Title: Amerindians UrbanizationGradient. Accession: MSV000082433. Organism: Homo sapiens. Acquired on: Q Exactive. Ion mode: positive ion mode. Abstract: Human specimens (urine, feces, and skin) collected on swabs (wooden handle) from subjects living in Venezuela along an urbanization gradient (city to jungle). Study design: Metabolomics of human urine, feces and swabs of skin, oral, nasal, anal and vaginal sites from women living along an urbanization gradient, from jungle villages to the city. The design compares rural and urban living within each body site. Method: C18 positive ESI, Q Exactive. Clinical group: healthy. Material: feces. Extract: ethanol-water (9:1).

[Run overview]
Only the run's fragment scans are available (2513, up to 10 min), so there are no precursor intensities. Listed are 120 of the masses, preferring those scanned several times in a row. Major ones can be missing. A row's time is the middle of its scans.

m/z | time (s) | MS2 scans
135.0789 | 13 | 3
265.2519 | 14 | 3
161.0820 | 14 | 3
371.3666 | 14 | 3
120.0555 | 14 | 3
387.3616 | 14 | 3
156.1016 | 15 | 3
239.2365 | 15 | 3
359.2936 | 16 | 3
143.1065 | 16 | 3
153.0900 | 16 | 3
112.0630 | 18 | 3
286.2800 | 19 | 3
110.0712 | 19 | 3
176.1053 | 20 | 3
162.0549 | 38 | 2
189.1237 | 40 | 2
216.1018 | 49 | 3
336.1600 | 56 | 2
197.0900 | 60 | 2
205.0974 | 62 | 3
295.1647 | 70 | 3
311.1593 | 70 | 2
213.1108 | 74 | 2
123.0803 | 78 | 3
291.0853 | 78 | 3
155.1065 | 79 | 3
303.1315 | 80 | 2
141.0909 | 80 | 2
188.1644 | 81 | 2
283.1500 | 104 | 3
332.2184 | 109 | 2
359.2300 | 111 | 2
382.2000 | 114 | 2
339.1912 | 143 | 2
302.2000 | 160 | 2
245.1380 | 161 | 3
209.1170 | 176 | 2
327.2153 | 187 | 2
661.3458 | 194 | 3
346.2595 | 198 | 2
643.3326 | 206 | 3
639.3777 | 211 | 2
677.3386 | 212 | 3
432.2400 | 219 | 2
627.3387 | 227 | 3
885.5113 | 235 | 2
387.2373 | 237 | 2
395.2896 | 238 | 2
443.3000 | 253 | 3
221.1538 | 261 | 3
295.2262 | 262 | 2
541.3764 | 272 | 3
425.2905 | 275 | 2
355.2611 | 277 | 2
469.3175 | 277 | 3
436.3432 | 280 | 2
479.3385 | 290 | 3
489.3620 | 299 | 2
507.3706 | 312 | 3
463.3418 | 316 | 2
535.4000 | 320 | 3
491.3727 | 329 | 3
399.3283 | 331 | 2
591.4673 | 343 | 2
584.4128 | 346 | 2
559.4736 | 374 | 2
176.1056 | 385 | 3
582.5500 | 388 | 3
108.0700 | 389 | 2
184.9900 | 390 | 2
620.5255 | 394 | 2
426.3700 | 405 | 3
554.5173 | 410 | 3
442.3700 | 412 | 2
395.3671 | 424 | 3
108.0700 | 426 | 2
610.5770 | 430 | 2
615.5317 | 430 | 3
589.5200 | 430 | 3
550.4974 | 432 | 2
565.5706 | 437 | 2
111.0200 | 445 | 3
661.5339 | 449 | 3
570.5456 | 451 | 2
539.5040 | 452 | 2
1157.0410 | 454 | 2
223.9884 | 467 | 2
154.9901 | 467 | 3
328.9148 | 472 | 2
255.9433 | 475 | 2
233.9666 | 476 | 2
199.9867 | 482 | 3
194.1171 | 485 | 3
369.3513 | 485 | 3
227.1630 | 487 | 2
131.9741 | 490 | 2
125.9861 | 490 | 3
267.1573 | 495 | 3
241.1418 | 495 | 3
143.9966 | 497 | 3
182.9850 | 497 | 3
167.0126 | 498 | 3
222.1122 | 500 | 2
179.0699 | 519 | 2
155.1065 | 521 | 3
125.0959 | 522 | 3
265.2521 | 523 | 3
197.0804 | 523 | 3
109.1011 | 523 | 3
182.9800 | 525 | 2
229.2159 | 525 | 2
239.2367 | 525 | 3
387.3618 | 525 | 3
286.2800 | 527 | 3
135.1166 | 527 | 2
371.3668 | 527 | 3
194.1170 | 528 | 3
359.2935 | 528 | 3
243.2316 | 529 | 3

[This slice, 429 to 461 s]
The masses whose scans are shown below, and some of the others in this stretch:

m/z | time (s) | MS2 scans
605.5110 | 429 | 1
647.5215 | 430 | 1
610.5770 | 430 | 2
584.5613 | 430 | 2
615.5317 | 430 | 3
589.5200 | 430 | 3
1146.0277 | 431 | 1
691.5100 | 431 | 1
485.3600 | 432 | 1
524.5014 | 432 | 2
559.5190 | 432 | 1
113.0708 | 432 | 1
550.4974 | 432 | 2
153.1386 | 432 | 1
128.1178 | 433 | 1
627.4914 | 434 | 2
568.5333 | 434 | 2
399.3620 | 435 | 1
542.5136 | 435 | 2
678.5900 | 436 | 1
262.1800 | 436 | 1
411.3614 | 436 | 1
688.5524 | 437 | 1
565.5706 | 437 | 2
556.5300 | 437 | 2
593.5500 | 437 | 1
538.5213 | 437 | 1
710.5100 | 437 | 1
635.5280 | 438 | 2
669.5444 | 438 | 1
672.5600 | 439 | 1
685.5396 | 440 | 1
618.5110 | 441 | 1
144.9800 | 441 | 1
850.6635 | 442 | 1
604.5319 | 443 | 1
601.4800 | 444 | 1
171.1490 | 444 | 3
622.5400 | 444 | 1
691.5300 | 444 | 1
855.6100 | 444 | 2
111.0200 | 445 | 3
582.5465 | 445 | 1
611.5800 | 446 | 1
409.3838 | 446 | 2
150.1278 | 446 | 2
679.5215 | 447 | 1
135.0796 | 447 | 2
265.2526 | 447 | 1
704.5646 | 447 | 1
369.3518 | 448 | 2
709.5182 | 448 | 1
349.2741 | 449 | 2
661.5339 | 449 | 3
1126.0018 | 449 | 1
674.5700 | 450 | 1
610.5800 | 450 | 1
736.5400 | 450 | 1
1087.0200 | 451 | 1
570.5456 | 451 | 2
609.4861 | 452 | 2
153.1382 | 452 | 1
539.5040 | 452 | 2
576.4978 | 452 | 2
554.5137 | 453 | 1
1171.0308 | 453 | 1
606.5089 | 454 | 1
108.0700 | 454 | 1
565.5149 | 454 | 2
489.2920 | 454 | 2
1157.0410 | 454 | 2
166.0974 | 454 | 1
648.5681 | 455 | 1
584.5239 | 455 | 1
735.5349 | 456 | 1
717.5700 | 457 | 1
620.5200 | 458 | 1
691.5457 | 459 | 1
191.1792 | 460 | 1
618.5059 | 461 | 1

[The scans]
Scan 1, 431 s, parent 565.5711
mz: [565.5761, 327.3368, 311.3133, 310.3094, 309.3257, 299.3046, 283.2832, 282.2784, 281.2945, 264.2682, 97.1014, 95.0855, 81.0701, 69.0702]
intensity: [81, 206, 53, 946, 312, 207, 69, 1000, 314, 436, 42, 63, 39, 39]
Likely N-[2-(hexadecanoylamino)ethyl]octadecanamide, CCCCCCCCCCCCCCCCCC(=O)NCCNC(=O)CCCCCCCCCCCCCCC or a close isomer (C36H72N2O2, [M+H]+).
Annotated peaks:
  327.3368: C20H43N2O+
  310.3094: C20H40NO+
  309.3257: C20H41N2+
  299.3046: C18H39N2O+
  282.2784: C18H36NO+
  281.2945: C18H37N2+
  264.2682: C18H34N+
  97.1014: C7H13+
  95.0855: C7H11+

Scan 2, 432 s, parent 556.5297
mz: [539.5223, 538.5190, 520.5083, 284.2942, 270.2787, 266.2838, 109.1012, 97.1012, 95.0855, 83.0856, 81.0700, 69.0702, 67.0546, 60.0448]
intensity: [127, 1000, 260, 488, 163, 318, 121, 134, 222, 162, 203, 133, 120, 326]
Likely formula C34H69NO4 ([M+H]+, ion C34H70NO4+). Likely class: Sphingolipids.
Annotated peaks:
  538.5190: C34H68NO3+ loss of H2O
  520.5083: C34H66NO2+ loss of 2 H2O
  284.2942: C18H38NO+
  270.2787: C17H36NO+
  266.2838: C18H36N+
  109.1012: C8H13+
  97.1012: C7H13+
  95.0855: C7H11+
  83.0856: C6H11+
  81.0700: C6H9+
  69.0702: C5H9+
  67.0546: C5H7+
  60.0448: C2H6NO+

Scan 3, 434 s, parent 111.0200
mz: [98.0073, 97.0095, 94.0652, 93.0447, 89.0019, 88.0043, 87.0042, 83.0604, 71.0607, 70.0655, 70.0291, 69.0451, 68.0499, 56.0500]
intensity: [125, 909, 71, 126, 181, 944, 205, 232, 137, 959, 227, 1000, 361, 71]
No formula scored well. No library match.

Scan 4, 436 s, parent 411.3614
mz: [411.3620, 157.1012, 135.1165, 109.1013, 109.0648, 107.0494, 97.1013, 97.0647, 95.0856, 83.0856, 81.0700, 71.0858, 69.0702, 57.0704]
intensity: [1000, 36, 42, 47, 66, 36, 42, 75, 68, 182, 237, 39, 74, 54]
Likely formula C29H46O ([M+H]+, ion C29H47O+). Likely class: Steroids and steroid derivatives.
Possible structures for C29H46O [M+H]+ (probability):
  Stigmasta-4,6-dien-3-one, CCC(CCC(C)C1CCC2C3C=CC4=CC(=O)CCC4(C)C3CCC12C)C(C)C (0.40)
  Stigmasta-3,5-dien-7-one, CCC(CCC(C)C1CCC2C3C(=O)C=C4C=CCCC4(C)C3CCC12C)C(C)C (0.06)
  CCC(CCC(C)C1CCC2C3CC(=O)C4=CC=CCC4(C)C3CCC12C)C(C)C (0.04)
  not listed (0.50)
Annotated peaks:
  411.3620: C29H47O+ (precursor)
  157.1012: C12H13+
  109.1013: C8H13+
  109.0648: C7H9O+
  107.0494: C7H7O+
  97.1013: C7H13+
  97.0647: C6H9O+
  95.0856: C7H11+
  83.0856: C6H11+
  81.0700: C6H9+
  71.0858: C5H11+
  69.0702: C5H9+
  57.0704: C4H9+

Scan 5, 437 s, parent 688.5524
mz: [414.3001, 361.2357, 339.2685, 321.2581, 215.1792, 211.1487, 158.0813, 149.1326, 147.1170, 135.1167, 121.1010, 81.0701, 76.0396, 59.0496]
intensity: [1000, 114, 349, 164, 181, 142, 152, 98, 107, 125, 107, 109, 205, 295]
Small ions: 149.1326 C11H17+, 147.1170 C11H15+, 81.0701 C6H9+, 76.0396 C2H6NO2+, 59.0496 C3H7O+. Ranked ion formulas (unconfirmed): C42H74NO6+, score 0.45. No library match.

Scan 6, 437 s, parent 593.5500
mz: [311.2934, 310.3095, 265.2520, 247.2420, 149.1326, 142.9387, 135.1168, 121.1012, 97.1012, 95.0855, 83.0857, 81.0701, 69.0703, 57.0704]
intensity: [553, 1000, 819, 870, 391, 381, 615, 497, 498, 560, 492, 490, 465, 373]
Composition C38H73O4+; not identified further. Likely class: Fatty Acyls. A better scan would help confirm this.
Annotated peaks:
  311.2934: C20H39O2+
  265.2520: C18H33O+
  247.2420: C18H31+
  149.1326: C11H17+
  97.1012: C7H13+
  95.0855: C7H11+
  83.0857: C6H11+
  81.0701: C6H9+
  69.0703: C5H9+
  57.0704: C4H9+

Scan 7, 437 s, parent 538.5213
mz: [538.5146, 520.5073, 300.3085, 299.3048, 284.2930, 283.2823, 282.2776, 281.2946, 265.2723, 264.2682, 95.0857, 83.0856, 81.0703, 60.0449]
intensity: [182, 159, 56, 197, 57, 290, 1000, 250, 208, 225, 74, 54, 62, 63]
Likely formula C34H67NO3 ([M+H]+, ion C34H68NO3+). Likely class: Sphingolipids.
Annotated peaks:
  538.5146: C34H68NO3+ (precursor)
  520.5073: C34H66NO2+ loss of H2O
  284.2930: C18H38NO+
  282.2776: C18H36NO+
  264.2682: C18H34N+
  95.0857: C7H11+
  83.0856: C6H11+
  81.0703: C6H9+
  60.0449: C2H6NO+

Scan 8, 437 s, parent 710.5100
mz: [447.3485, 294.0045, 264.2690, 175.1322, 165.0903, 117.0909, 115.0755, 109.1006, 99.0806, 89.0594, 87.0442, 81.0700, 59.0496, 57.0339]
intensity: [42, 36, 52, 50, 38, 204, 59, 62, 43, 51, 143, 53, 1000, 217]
Small ions: 89.0594 C4H9O2+, 87.0442 C4H7O2+, 81.0700 C6H9+, 59.0496 C3H7O+, 57.0339 C3H5O+. No formula scored well. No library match.

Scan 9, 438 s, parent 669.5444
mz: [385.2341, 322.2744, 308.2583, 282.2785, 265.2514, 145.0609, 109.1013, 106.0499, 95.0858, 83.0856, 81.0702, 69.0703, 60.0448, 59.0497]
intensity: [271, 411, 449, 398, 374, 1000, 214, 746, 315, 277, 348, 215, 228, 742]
Likely formula C38H72N2O7 ([M+H]+, ion C38H73N2O7+). A better scan would help confirm this.
Annotated peaks:
  385.2341: C19H33N2O6+
  322.2744: C20H36NO2+
  308.2583: C19H34NO2+
  282.2785: C18H36NO+
  265.2514: C18H33O+
  145.0609: C5H9N2O3+
  109.1013: C8H13+
  106.0499: C3H8NO3+
  95.0858: C7H11+
  83.0856: C6H11+
  81.0702: C6H9+
  69.0703: C5H9+
  60.0448: C2H6NO+
  59.0497: C3H7O+

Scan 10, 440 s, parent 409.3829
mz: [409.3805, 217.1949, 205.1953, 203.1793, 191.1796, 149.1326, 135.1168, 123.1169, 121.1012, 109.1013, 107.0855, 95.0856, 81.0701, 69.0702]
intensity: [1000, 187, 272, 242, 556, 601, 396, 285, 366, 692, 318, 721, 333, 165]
Composition C30H49+; not identified further.
Annotated peaks:
  409.3805: C30H49+ (precursor)
  217.1949: C16H25+ loss of C14H24
  205.1953: C15H25+
  203.1793: C15H23+
  191.1796: C14H23+
  149.1326: C11H17+
  123.1169: C9H15+
  109.1013: C8H13+
  107.0855: C8H11+
  95.0856: C7H11+
  81.0701: C6H9+
  69.0702: C5H9+

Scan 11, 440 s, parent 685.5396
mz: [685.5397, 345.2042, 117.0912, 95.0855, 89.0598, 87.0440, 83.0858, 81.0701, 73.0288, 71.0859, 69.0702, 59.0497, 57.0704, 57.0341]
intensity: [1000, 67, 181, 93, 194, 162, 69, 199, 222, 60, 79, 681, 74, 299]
Small ions: 95.0855 C7H11+, 89.0598 C4H9O2+, 87.0440 C4H7O2+, 83.0858 C6H11+, 81.0701 C6H9+, 73.0288 C3H5O2+, 71.0859 C5H11+, 69.0702 C5H9+, 59.0497 C3H7O+, 57.0704 C4H9+, 57.0341 C3H5O+. No formula scored well. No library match.

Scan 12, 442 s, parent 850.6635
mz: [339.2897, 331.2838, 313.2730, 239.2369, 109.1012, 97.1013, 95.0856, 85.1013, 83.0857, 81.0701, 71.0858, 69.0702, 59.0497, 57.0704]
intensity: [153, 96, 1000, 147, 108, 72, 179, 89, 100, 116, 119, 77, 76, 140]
Tentatively the lipid PC 42:3 (C50H94NO8P, [M+H-H2O]+). A better scan would help confirm this.
Annotated peaks:
  339.2897: C21H39O3+
  331.2838: C19H39O4+
  313.2730: C19H37O3+
  239.2369: C16H31O+
  109.1012: C8H13+
  97.1013: C7H13+
  95.0856: C7H11+
  85.1013: C6H13+
  83.0857: C6H11+
  81.0701: C6H9+
  71.0858: C5H11+
  69.0702: C5H9+
  59.0497: C3H7O+
  57.0704: C4H9+

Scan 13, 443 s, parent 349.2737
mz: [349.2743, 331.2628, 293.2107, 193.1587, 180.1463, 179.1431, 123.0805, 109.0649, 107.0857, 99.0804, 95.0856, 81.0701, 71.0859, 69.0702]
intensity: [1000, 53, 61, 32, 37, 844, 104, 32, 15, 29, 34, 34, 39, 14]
Composition C22H37O3+; not identified further.
Annotated peaks:
  349.2743: C22H37O3+ (precursor)
  331.2628: C22H35O2+ loss of H2O
  293.2107: C18H29O3+ loss of C4H8
  179.1431: C12H19O+ loss of C10H18O2
  123.0805: C8H11O+
  95.0856: C7H11+
  71.0859: C5H11+

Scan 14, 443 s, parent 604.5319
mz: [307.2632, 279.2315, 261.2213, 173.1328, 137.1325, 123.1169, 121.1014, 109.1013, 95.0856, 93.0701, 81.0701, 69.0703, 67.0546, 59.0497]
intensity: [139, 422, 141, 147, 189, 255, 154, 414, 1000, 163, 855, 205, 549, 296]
Likely formula C38H66O4 ([M+NH4]+, ion C38H70NO4+).
Annotated peaks:
  307.2632: C20H35O2+
  279.2315: C18H31O2+
  261.2213: C18H29O+
  173.1328: C13H17+
  137.1325: C10H17+
  123.1169: C9H15+
  109.1013: C8H13+
  95.0856: C7H11+
  93.0701: C7H9+
  81.0701: C6H9+
  69.0703: C5H9+
  67.0546: C5H7+
  59.0497: C3H7O+

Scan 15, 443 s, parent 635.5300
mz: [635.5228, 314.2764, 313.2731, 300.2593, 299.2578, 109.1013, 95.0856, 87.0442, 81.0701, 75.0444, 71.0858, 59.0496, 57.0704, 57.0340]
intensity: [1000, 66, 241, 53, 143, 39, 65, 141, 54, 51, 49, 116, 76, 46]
Small ions: 109.1013 C8H13+, 95.0856 C7H11+, 87.0442 C4H7O2+, 81.0701 C6H9+, 75.0444 C3H7O2+, 71.0858 C5H11+, 59.0496 C3H7O+, 57.0704 C4H9+, 57.0340 C3H5O+. No formula scored well. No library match.

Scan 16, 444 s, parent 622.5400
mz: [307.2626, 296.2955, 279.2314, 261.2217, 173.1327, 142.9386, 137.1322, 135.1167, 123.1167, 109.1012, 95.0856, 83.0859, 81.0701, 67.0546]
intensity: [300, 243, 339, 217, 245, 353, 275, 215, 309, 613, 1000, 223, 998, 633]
Composition C38H72NO5+; not identified further.
Annotated peaks:
  307.2626: C20H35O2+
  296.2955: C19H38NO+
  279.2314: C18H31O2+
  261.2217: C18H29O+
  173.1327: C13H17+
  137.1322: C10H17+
  123.1167: C9H15+
  109.1012: C8H13+
  95.0856: C7H11+
  83.0859: C6H11+
  81.0701: C6H9+
  67.0546: C5H7+

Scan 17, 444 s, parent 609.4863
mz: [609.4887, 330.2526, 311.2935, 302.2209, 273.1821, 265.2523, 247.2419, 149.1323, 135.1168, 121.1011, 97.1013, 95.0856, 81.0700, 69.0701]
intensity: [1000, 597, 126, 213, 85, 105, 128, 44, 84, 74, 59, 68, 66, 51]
Tentatively the lipid FA 36:5;O2 ethyl ester (C38H66O4, [M+Na]+). Another ion of the same compound would help confirm this.
Annotated peaks:
  609.4887: C38H66NaO4+ (precursor)
  311.2935: C20H39O2+
  273.1821: C16H26NaO2+
  265.2523: C18H33O+
  247.2419: C18H31+
  149.1323: C11H17+
  97.1013: C7H13+
  95.0856: C7H11+
  81.0700: C6H9+
  69.0701: C5H9+

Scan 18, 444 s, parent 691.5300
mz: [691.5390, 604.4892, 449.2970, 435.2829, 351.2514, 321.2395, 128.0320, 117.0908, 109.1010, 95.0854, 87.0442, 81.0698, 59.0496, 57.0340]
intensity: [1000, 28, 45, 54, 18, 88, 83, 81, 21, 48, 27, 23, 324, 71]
Small ions: 109.1010 C8H13+, 95.0854 C7H11+, 87.0442 C4H7O2+, 81.0698 C6H9+, 59.0496 C3H7O+, 57.0340 C3H5O+. No formula scored well. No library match.

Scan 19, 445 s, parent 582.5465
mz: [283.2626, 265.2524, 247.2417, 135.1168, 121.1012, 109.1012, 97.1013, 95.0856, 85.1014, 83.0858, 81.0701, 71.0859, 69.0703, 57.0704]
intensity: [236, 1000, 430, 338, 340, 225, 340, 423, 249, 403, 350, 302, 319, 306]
Tentatively 7-[(Z)-icos-11-enoyl]oxyhexadecanoic acid, CCCCCCCCC=CCCCCCCCCCC(=O)OC(CCCCCCCCC)CCCCCC(=O)O or a related isomer (C36H68O4, [M+NH4]+). Likely class: Fatty Acyls.
Annotated peaks:
  283.2626: C18H35O2+
  265.2524: C18H33O+
  247.2417: C18H31+
  109.1012: C8H13+
  97.1013: C7H13+
  95.0856: C7H11+
  85.1014: C6H13+
  83.0858: C6H11+
  81.0701: C6H9+
  71.0859: C5H11+
  69.0703: C5H9+
  57.0704: C4H9+

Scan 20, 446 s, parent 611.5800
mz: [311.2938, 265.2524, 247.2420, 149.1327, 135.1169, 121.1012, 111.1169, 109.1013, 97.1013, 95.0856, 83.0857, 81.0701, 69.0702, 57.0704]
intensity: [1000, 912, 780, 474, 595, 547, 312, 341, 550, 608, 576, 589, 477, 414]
Small ions: 149.1327 C11H17+, 111.1169 C8H15+, 109.1013 C8H13+, 97.1013 C7H13+, 95.0856 C7H11+, 83.0857 C6H11+, 81.0701 C6H9+, 69.0702 C5H9+, 57.0704 C4H9+. No formula scored well. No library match.

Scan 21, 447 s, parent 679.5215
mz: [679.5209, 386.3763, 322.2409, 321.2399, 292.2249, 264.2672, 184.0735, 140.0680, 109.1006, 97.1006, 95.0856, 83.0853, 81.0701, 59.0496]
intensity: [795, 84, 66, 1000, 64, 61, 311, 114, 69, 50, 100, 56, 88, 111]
Small ions: 95.0856 C7H11+, 83.0853 C6H11+, 81.0701 C6H9+, 59.0496 C3H7O+. No formula scored well. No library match.

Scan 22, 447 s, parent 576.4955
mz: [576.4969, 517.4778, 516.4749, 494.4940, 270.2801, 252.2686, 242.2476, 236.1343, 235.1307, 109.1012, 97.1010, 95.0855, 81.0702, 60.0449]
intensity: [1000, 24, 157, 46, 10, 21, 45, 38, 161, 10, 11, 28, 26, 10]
Likely formula C34H67NO4 ([M+Na]+, ion C34H67NNaO4+).
Annotated peaks:
  576.4969: C34H67NNaO4+ (precursor)
  516.4749: C32H63NNaO2+ loss of C2H4O2
  494.4940: C32H64NO2+ loss of C2H3NaO2
  270.2801: C17H36NO+
  252.2686: C17H34N+
  242.2476: C15H32NO+
  235.1307: C12H20NaO3+
  109.1012: C8H13+
  97.1010: C7H13+
  95.0855: C7H11+
  81.0702: C6H9+
  60.0449: C2H6NO+

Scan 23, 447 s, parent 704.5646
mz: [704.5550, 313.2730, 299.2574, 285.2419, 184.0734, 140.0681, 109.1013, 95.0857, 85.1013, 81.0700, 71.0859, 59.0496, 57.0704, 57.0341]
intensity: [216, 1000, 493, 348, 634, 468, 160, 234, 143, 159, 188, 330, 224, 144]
Small ions: 109.1013 C8H13+, 95.0857 C7H11+, 85.1013 C6H13+, 81.0700 C6H9+, 71.0859 C5H11+, 59.0496 C3H7O+, 57.0704 C4H9+, 57.0341 C3H5O+. No formula scored well. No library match.

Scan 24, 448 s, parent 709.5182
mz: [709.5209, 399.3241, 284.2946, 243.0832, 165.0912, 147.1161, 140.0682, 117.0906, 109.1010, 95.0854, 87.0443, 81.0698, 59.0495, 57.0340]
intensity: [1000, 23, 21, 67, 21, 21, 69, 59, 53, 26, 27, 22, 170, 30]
Small ions: 109.1010 C8H13+, 95.0854 C7H11+, 87.0443 C4H7O2+, 81.0698 C6H9+, 59.0495 C3H7O+, 57.0340 C3H5O+. No formula scored well. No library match.

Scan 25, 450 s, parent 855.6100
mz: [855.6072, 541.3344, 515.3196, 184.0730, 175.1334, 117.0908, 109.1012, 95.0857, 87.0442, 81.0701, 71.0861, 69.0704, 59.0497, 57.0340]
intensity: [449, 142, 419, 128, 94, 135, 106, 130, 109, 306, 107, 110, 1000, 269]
Small ions: 109.1012 C8H13+, 95.0857 C7H11+, 87.0442 C4H7O2+, 81.0701 C6H9+, 71.0861 C5H11+, 69.0704 C5H9+, 59.0497 C3H7O+, 57.0340 C3H5O+. No formula scored well. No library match.

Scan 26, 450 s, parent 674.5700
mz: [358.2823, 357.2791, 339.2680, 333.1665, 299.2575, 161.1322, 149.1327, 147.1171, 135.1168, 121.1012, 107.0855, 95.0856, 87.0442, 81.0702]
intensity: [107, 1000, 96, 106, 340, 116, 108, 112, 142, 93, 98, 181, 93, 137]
Likely formula C42H72O5 ([M+NH4]+, ion C42H76NO5+). Likely class: Steroids and steroid derivatives.
Possible structures for C42H72O5 [M+NH4]+ (probability):
  CCCCCCCCC=CCCCCCCCC(=O)OC1CC2CC(O)CCC2(C)C2CCC3(C)C(C(C)CCC(=O)O)CCC3C12 (0.12)
  CCCCCCCCC=CCCCCCCCC(=O)OC1CCC2(C)C(C1)CC(O)C1C2CCC2(C)C(C(C)CCC(=O)O)CCC12 (in silico) (0.06)
  not listed (0.82)
Annotated peaks:
  357.2791: C24H37O2+
  339.2680: C24H35O+
  299.2575: C18H35O3+
  161.1322: C12H17+
  149.1327: C11H17+
  147.1171: C11H15+
  107.0855: C8H11+
  95.0856: C7H11+
  87.0442: C4H7O2+
  81.0702: C6H9+

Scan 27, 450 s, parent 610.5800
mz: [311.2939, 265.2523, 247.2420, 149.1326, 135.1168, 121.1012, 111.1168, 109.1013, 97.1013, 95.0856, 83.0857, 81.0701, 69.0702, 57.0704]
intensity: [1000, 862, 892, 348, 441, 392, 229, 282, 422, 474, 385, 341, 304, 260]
Tentatively 2-[(Z)-octadec-9-enoyl]oxyethyl octadecanoate, CCCCCCCCC=CCCCCCCCC(=O)OCCOC(=O)CCCCCCCCCCCCCCCCC or a related isomer (C38H72O4, [M+NH4]+). Likely class: Fatty Acyls.
Annotated peaks:
  311.2939: C20H39O2+
  265.2523: C18H33O+
  247.2420: C18H31+
  149.1326: C11H17+
  111.1168: C8H15+
  109.1013: C8H13+
  97.1013: C7H13+
  95.0856: C7H11+
  83.0857: C6H11+
  81.0701: C6H9+
  69.0702: C5H9+
  57.0704: C4H9+

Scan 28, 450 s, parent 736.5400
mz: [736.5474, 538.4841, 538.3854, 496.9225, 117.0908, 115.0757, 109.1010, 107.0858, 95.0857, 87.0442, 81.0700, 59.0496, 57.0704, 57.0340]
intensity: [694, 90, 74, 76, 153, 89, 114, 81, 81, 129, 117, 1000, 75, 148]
Small ions: 109.1010 C8H13+, 107.0858 C8H11+, 95.0857 C7H11+, 87.0442 C4H7O2+, 81.0700 C6H9+, 59.0496 C3H7O+, 57.0704 C4H9+, 57.0340 C3H5O+. Ranked ion formulas (unconfirmed): C39H80NO7P2+, score 0.28; C42H74NO9+, score 0.09. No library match.

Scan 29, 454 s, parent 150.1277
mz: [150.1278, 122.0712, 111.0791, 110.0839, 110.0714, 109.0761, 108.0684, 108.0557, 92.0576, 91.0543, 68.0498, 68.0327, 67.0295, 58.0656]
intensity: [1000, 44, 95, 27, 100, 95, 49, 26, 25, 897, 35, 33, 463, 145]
Composition C10H16N+; not identified further. Likely class: Benzene and substituted derivatives.
Annotated peaks:
  150.1278: C10H16N+ (precursor)
  91.0543: C7H7+ loss of C3H9N
  58.0656: C3H8N+ loss of C7H8

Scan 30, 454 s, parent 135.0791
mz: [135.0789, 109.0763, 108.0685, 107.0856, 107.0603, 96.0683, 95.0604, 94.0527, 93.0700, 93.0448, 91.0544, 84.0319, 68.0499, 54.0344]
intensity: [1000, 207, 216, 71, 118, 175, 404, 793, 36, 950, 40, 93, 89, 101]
Precursor loses HCN to 108.0685. Small ions: 107.0856 C8H11+, 95.0604 C5H7N2+, 68.0499 C4H6N+. No formula scored well. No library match.

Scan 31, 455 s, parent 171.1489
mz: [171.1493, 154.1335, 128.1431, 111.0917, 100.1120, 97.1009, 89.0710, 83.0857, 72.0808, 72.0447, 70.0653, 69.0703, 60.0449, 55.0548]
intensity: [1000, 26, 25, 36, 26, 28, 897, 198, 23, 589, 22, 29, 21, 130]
Likely formula C9H18N2O ([M+H]+, ion C9H19N2O+).
Possible structures for C9H18N2O [M+H]+ (probability):
  3-Cyclohexyl-1,1-dimethylurea, CN(C)C(=O)NC1CCCCC1 (0.28)
  not listed (0.72)
Annotated peaks:
  171.1493: C9H19N2O+ (precursor)
  111.0917: C6H11N2+ loss of C3H8O
  89.0710: C3H9N2O+ loss of C6H10
  83.0857: C6H11+ loss of C3H8N2O
  72.0447: C3H6NO+ loss of C6H13N
  55.0548: C4H7+ loss of C5H12N2O

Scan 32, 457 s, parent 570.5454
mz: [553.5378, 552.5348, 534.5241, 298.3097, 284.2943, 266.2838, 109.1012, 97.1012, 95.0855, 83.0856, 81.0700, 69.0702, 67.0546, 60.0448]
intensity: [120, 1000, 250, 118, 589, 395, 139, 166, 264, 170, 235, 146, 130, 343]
Likely formula C35H71NO4 ([M+H]+, ion C35H72NO4+).
Annotated peaks:
  552.5348: C35H70NO3+ loss of H2O
  534.5241: C35H68NO2+ loss of 2 H2O
  298.3097: C19H40NO+
  284.2943: C18H38NO+
  266.2838: C18H36N+
  109.1012: C8H13+
  97.1012: C7H13+
  95.0855: C7H11+
  83.0856: C6H11+
  81.0700: C6H9+
  69.0702: C5H9+
  67.0546: C5H7+
  60.0448: C2H6NO+

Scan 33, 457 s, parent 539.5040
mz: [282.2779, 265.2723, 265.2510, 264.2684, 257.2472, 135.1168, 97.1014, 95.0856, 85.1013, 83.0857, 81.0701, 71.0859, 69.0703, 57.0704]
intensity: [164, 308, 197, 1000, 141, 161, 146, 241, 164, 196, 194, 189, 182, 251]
Composition C34H67O4+; not identified further.
Annotated peaks:
  265.2510: C18H33O+
  257.2472: C16H33O2+
  97.1014: C7H13+
  95.0856: C7H11+
  85.1013: C6H13+
  83.0857: C6H11+
  81.0701: C6H9+
  71.0859: C5H11+
  69.0703: C5H9+
  57.0704: C4H9+

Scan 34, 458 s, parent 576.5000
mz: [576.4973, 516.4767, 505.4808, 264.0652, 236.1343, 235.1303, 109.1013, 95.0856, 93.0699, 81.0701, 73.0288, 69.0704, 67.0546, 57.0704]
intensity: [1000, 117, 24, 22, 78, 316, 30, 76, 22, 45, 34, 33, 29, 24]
Likely formula C34H67NO4 ([M+Na]+, ion C34H67NNaO4+).
Annotated peaks:
  576.4973: C34H67NNaO4+ (precursor)
  235.1303: C12H20NaO3+
  109.1013: C8H13+
  95.0856: C7H11+
  93.0699: C7H9+
  81.0701: C6H9+
  73.0288: C3H5O2+
  69.0704: C5H9+
  67.0546: C5H7+
  57.0704: C4H9+

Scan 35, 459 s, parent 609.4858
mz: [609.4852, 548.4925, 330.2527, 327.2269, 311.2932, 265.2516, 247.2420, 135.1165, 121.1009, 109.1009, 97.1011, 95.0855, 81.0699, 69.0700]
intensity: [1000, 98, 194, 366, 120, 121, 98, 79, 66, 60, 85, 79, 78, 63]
Tentatively the lipid FA 36:5;O2 ethyl ester (C38H66O4, [M+Na]+). Another ion of the same compound would help confirm this.
Annotated peaks:
  609.4852: C38H66NaO4+ (precursor)
  548.4925: C37H65NaO+•
  327.2269: C20H32NaO2+
  311.2932: C20H39O2+
  247.2420: C18H31+
  109.1009: C8H13+
  97.1011: C7H13+
  95.0855: C7H11+
  81.0699: C6H9+
  69.0700: C5H9+

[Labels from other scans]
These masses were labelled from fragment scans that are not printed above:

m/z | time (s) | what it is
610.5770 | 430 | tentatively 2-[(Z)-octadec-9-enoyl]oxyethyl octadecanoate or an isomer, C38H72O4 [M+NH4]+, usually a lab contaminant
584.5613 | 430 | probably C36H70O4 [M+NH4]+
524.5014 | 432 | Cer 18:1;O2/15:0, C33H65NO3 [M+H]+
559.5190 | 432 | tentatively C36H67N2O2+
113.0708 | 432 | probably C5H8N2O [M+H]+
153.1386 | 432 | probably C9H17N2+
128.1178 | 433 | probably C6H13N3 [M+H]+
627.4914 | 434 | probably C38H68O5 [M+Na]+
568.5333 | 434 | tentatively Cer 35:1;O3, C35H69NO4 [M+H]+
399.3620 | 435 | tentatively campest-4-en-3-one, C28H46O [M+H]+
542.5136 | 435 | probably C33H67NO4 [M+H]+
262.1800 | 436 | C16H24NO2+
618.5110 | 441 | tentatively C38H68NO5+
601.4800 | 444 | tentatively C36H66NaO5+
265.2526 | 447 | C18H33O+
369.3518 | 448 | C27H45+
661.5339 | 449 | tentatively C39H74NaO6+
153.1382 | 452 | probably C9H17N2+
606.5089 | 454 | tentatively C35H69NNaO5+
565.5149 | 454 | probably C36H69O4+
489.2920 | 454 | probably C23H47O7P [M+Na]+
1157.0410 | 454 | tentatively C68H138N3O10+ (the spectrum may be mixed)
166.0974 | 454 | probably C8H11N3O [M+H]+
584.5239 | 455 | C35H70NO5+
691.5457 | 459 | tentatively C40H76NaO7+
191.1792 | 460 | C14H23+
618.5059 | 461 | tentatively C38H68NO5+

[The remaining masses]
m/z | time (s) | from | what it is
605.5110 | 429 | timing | probably [M+H]+ of the molecule that gives 627.4914 (C38H68O5)
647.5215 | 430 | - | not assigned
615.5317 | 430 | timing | probably [M+Na]+ of the molecule that gives 610.5770 (C38H72O4), usually a lab contaminant
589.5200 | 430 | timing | probably [M+Na]+ of the molecule that gives 584.5613 (C36H70O4)
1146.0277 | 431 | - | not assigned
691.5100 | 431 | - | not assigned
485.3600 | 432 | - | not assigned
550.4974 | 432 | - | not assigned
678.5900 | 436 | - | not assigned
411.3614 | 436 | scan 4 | probably C29H46O [M+H]+
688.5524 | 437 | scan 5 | not assigned
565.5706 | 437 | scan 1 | likely N-[2-(hexadecanoylamino)ethyl]octadecanamide or an isomer, C36H72N2O2 [M+H]+, usually a lab contaminant
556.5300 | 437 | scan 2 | probably C34H69NO4 [M+H]+
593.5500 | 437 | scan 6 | probably C38H73O4+
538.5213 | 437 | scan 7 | probably C34H67NO3 [M+H]+
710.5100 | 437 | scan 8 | not assigned
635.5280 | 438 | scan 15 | not assigned
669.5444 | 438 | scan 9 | probably C38H72N2O7 [M+H]+
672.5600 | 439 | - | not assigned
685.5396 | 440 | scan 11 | not assigned
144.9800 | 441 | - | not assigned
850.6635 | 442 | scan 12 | tentatively PC 42:3, C50H94NO8P [M+H-H2O]+
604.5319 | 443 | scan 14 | probably C38H66O4 [M+NH4]+
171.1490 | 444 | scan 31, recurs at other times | probably C9H18N2O [M+H]+ (perhaps background, or a peak's tail)
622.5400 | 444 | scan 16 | C38H72NO5+
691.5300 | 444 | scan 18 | not assigned
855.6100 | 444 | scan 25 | not assigned
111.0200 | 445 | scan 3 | not assigned
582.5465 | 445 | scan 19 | tentatively 7-[(Z)-icos-11-enoyl]oxyhexadecanoic acid or an isomer, C36H68O4 [M+NH4]+
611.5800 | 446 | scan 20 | not assigned
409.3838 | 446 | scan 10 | C30H49+
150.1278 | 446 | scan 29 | C10H16N+
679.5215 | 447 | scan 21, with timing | probably [M+Na]+ of the molecule that gives 674.5700 (C42H72O5)
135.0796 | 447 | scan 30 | not assigned
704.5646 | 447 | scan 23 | not assigned
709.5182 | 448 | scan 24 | not assigned
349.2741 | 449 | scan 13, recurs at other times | C22H37O3+ (perhaps background, or a peak's tail)
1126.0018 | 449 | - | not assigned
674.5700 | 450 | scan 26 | probably C42H72O5 [M+NH4]+
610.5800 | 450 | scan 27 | tentatively 2-[(Z)-octadec-9-enoyl]oxyethyl octadecanoate or an isomer, C38H72O4 [M+NH4]+, usually a lab contaminant
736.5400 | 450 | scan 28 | not assigned
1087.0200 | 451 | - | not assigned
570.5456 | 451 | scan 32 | probably C35H71NO4 [M+H]+
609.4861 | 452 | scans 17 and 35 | tentatively FA 36:5;O2 ethyl ester, C38H66O4 [M+Na]+
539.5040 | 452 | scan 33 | C34H67O4+
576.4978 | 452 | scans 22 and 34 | probably C34H67NO4 [M+Na]+
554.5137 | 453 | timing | probably [M+H]+ of the molecule that gives 576.4978 (C34H67NO4)
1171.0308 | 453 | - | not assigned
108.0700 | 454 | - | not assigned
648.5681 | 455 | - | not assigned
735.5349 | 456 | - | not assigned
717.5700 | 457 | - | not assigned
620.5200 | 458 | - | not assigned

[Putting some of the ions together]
- At 430 s, 2 masses probably come from one molecule, tentatively 2-[(Z)-octadec-9-enoyl]oxyethyl octadecanoate or an isomer (C38H72O4), usually a lab contaminant: 610.5770 [M+NH4]+ and 615.5317 [M+Na]+.
- At 430 s, 2 masses probably come from one molecule, C36H70O4: 584.5613 [M+NH4]+ and 589.5200 [M+Na]+.
- At 434 s, 2 masses probably come from one molecule, C38H68O5: 627.4914 [M+Na]+ and 605.5110 [M+H]+.
- At 450 s, 2 masses probably come from one molecule, C42H72O5: 674.5700 [M+NH4]+ and 679.5215 [M+Na]+.
- At 452 s, 2 masses probably come from one molecule, C34H67NO4: 576.4978 [M+Na]+ and 554.5137 [M+H]+.